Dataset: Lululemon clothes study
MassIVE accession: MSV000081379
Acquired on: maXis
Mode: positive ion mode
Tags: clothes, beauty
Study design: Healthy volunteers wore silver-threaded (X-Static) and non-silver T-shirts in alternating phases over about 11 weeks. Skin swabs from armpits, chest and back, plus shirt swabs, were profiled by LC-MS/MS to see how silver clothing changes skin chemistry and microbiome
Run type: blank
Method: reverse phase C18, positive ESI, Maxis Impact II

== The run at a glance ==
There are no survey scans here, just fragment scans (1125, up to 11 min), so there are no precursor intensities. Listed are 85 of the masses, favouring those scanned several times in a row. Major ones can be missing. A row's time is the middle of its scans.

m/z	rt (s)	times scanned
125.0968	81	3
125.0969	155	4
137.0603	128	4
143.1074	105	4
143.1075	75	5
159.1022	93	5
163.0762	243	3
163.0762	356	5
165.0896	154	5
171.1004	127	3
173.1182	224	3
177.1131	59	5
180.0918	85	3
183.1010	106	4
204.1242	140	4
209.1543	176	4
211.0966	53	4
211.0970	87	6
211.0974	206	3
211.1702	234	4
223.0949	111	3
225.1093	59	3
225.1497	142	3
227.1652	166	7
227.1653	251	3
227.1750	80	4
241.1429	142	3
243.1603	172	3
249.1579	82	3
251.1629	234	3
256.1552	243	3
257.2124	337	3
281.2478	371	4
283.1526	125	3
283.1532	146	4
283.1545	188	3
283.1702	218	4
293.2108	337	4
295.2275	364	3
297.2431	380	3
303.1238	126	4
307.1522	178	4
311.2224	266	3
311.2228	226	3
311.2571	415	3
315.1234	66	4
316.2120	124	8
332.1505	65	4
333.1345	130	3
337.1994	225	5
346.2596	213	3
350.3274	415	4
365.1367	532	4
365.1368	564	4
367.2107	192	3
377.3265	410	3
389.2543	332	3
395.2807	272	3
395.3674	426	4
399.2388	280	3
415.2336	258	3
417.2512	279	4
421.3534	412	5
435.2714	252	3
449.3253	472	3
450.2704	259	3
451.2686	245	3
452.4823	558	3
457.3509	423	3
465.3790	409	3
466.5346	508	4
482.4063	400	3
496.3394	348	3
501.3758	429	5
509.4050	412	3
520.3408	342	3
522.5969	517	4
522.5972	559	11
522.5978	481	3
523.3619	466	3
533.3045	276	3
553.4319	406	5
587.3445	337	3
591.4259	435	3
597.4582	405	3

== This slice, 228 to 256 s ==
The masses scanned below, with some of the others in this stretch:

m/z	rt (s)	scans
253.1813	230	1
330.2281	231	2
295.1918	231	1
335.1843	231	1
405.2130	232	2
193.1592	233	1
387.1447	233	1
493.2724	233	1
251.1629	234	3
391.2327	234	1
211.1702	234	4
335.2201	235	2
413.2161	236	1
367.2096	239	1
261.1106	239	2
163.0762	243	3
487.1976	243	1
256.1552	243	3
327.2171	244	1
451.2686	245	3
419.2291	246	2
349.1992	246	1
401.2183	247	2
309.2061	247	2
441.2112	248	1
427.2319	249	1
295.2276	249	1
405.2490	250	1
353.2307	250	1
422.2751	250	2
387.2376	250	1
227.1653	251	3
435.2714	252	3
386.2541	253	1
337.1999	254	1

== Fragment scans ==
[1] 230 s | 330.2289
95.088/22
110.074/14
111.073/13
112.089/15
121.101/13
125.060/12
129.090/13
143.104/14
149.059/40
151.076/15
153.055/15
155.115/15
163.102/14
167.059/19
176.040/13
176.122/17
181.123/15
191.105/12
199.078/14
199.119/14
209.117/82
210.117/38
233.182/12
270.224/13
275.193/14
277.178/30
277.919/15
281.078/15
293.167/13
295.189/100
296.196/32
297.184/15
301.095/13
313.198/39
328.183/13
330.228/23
Tentative composition C17H32NO5+. A better scan would help confirm this.

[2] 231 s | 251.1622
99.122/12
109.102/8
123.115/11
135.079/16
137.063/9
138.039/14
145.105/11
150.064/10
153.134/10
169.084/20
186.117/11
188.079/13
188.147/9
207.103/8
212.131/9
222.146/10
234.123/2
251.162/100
The ion is C15H23O3+. A better scan would help confirm this.

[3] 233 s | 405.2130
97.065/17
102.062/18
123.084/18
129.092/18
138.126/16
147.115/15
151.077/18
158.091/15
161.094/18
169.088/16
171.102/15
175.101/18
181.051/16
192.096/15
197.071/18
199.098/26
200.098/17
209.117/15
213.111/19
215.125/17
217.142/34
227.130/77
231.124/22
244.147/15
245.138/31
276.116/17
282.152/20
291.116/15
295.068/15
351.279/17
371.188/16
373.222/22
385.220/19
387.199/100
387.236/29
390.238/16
Tentative formulas, best first: C20H29N4O5+, score 0.14. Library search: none.

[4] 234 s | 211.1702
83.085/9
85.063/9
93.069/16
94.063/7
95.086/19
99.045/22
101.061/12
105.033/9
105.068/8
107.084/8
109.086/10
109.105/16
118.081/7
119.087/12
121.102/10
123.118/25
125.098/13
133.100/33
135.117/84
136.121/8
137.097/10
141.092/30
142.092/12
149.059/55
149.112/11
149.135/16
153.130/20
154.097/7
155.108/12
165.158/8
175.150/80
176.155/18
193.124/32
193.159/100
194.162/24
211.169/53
Ion C13H23O2+, likely [M+H]+ of C13H22O2; structure open.
Assigned peaks: 83.085 C6H11+; 93.069 C7H9+; 95.086 C7H11+; 99.045 C5H7O2+; 101.061 C5H9O2+; 107.084 C8H11+; 121.102 C9H13+; 123.118 C9H15+; 125.098 C8H13O+; 133.100 C10H13+; 135.117 C10H15+; 137.097 C9H13O+; 141.092 C8H13O2+; 155.108 C9H15O2+; 175.150 C13H19+; 193.159 C13H21O+; 211.169 C13H23O2+ (precursor)

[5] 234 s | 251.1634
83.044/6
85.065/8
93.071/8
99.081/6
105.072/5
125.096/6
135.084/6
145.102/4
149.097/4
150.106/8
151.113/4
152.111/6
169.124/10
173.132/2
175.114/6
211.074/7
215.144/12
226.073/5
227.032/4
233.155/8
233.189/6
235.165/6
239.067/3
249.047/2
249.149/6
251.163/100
The ion is C15H23O3+.
Ranked candidates for C15H22O3 [M+H]+: Procurcumadiol, CC1=CC(=O)C(=C(C)C)CC2(O)C1CCC2(C)O 13%; Calamusin G, CC(C)=C1C(=O)CC(C)C2(O)CCC(C)C(=O)C12 3%; none of these 84%
Assigned peaks: 85.065 C5H9O+; 93.071 C7H9+; 99.081 C6H11O+; 105.072 C8H9+; 125.096 C8H13O+; 145.102 C11H13+; 149.097 C10H13O+; 151.113 C10H15O+; 169.124 C10H17O2+; 173.132 C13H17+; 175.114 C12H15O+; 215.144 C15H19O+; 233.155 C15H21O2+; 251.163 C15H23O3+ (precursor)

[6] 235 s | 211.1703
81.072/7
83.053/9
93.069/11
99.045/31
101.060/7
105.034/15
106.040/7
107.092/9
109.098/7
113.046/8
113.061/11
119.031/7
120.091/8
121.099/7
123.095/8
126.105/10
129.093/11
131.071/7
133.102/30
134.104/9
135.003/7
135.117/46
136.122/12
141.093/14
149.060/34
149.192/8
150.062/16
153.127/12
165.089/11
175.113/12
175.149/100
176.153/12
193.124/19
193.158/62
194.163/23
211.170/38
The ion is C13H23O2+.
Assigned peaks: 93.069 C7H9+; 99.045 C5H7O2+; 101.060 C5H9O2+; 113.061 C6H9O2+; 133.102 C10H13+; 135.117 C10H15+; 141.093 C8H13O2+; 153.127 C10H17O+; 175.149 C13H19+; 193.158 C13H21O+; 211.170 C13H23O2+ (precursor)

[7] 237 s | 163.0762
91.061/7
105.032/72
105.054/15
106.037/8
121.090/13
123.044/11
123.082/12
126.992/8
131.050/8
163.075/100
The ion is C10H11O2+. A better scan would help confirm this.
Ranked candidates for C10H10O2 [M+H]+: Benzoylacetone, CC(=O)CC(=O)c1ccccc1 26%; Allyl benzoate, C=CCOC(=O)c1ccccc1 13%; none of these 61%
Assigned peaks: 105.032 C7H5O+; 123.044 C7H7O2+; 131.050 C9H7O+; 163.075 C10H11O2+ (precursor)

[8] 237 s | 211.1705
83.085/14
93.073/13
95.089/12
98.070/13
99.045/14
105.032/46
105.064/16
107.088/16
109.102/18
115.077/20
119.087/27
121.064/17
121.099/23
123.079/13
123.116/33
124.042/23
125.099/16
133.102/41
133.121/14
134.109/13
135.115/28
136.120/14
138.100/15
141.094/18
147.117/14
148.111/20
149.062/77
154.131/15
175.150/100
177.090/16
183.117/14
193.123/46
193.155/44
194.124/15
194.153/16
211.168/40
Tentative composition C13H23O2+. Much of the strong signal is not assigned to this ion.

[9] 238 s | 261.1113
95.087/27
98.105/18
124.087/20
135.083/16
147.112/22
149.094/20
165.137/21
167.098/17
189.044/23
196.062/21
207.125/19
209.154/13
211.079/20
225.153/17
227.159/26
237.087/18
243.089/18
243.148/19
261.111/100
Tentative composition C13H18NaO4+. This ion alone may not settle the call. Much of the strong signal is not assigned to this ion.

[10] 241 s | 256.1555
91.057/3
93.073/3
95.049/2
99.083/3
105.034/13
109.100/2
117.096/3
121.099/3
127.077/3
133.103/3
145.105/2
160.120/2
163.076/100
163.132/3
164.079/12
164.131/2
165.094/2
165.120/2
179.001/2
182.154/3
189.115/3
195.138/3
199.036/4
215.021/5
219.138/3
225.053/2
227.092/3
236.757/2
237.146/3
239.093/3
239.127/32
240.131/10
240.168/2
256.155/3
Ion C13H22NO4+, likely [M+NH4]+ of C13H18O4; structure open. A better scan would help confirm this.
Assigned peaks: 105.034 C7H5O+; 163.076 C10H11O2+; 239.127 C13H19O4+; 256.155 C13H22NO4+ (precursor)

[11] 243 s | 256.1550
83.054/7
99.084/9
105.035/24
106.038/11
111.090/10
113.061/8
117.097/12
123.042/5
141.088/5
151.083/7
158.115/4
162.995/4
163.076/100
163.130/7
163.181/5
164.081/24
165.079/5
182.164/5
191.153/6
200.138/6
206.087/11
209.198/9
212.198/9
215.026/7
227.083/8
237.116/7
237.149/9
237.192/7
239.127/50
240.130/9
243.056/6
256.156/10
Ion C13H22NO4+, likely [M+NH4]+ of C13H18O4; structure open. Likely class: Benzene and substituted derivatives. A better scan would help confirm this.
Assigned peaks: 105.035 C7H5O+; 113.061 C6H9O2+; 163.076 C10H11O2+; 239.127 C13H19O4+; 256.156 C13H22NO4+ (precursor)

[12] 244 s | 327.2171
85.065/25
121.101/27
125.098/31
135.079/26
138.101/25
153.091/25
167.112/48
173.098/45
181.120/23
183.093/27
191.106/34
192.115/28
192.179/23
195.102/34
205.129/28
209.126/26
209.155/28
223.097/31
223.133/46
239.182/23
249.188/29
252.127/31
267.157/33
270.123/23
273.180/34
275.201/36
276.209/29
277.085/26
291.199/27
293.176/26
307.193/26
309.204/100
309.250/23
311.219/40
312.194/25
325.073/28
Tentative composition C18H31O5+. Much of the strong signal is not assigned to this ion.

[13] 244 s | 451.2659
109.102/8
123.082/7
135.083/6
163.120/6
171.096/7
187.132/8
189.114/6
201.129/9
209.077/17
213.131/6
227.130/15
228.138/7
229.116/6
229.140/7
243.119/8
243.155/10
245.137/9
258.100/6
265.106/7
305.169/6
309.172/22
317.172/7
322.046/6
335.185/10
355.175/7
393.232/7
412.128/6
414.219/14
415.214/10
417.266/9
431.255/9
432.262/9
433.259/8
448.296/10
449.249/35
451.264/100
Losses from the precursor: H2O to 433.259. Fragments with one fitting formula: 109.102 C8H13+. Tentative formulas, best first: C23H40NaO7+, score 0.18. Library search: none.

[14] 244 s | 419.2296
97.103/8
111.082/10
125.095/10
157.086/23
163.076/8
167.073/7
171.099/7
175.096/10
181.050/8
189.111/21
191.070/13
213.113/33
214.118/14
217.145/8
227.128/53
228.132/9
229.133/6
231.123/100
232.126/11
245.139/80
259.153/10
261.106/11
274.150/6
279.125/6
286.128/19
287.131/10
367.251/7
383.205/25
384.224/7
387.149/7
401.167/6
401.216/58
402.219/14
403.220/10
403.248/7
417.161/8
Tentative composition C20H35O9+.
Assigned peaks: 111.082 C7H11O+; 125.095 C8H13O+; 157.086 C8H13O3+; 163.076 C10H11O2+; 175.096 C8H15O4+; 181.050 C9H9O4+; 189.111 C9H17O4+; 191.070 C11H11O3+; 213.113 C11H17O4+; 217.145 C11H21O4+; 227.128 C12H19O4+; 231.123 C11H19O5+; 245.139 C12H21O5+; 259.153 C13H23O5+; 383.205 C20H31O7+; 401.216 C20H33O8+

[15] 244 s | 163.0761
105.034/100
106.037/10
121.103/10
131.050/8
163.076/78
Tentative composition C10H11O2+.
Ranked candidates for C10H10O2 [M+H]+: 3-methoxy-1-phenylprop-2-en-1-one, COC=CC(=O)c1ccccc1 12%; Benzoylacetone, CC(=O)CC(=O)c1ccccc1 7%; none of these 81%
Assigned peaks: 105.034 C7H5O+; 131.050 C9H7O+; 163.076 C10H11O2+ (precursor)

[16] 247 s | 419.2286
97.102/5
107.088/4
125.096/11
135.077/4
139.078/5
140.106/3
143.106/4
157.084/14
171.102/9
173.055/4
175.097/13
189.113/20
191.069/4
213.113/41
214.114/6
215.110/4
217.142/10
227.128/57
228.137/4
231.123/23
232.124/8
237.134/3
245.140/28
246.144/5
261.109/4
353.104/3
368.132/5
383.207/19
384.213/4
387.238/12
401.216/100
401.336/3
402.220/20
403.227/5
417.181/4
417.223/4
Tentative composition C20H35O9+.
Assigned peaks: 97.102 C7H13+; 125.096 C8H13O+; 171.102 C9H15O3+; 175.097 C8H15O4+; 189.113 C9H17O4+; 213.113 C11H17O4+; 217.142 C11H21O4+; 227.128 C12H19O4+; 231.123 C11H19O5+; 245.140 C12H21O5+; 383.207 C20H31O7+; 401.216 C20H33O8+

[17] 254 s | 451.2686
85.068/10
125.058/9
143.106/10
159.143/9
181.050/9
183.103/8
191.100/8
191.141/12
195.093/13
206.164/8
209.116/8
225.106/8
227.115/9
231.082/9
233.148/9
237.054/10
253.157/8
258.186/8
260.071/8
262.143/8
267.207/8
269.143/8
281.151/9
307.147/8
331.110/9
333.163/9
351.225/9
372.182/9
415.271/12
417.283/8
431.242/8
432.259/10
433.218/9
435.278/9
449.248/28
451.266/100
Tentative composition C21H40NO9+. What was isolated is the M+1 isotope of that ion.

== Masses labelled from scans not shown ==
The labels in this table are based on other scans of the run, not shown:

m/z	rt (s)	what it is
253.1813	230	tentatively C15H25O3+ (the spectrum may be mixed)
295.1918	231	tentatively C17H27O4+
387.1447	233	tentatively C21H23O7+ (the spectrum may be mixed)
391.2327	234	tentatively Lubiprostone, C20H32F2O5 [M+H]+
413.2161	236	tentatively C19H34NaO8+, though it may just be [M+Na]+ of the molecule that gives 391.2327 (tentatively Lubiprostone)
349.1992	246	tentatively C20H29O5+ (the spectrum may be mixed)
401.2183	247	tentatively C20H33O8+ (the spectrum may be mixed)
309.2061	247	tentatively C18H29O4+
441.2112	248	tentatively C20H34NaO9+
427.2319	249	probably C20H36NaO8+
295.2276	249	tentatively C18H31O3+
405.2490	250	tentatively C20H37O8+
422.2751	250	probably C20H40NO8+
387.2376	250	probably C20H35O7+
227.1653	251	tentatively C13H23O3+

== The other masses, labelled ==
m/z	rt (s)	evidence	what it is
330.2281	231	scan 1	tentatively C17H32NO5+
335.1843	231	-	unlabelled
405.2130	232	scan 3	unlabelled
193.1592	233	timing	probably [M+H-H2O]+ of the molecule that gives 211.1702 (C13H22O2)
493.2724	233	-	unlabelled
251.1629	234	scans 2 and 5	probably C15H23O3+
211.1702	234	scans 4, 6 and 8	probably C13H22O2 [M+H]+
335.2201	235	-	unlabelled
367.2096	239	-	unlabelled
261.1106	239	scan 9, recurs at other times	tentatively C13H18NaO4+ (the spectrum may be mixed) (perhaps background, or a peak's tail)
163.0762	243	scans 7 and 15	probably C10H11O2+
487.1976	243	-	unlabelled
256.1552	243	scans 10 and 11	probably C13H18O4 [M+NH4]+
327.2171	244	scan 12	tentatively C18H31O5+ (the spectrum may be mixed)
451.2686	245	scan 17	perhaps an isotope peak of C21H40NO9+
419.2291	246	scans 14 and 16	tentatively C20H35O9+
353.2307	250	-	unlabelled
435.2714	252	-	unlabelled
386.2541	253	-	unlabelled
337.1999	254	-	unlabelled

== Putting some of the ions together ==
- At 234 s, 2 masses probably come from one molecule, C13H22O2: 211.1702 [M+H]+ and 193.1592 [M+H-H2O]+.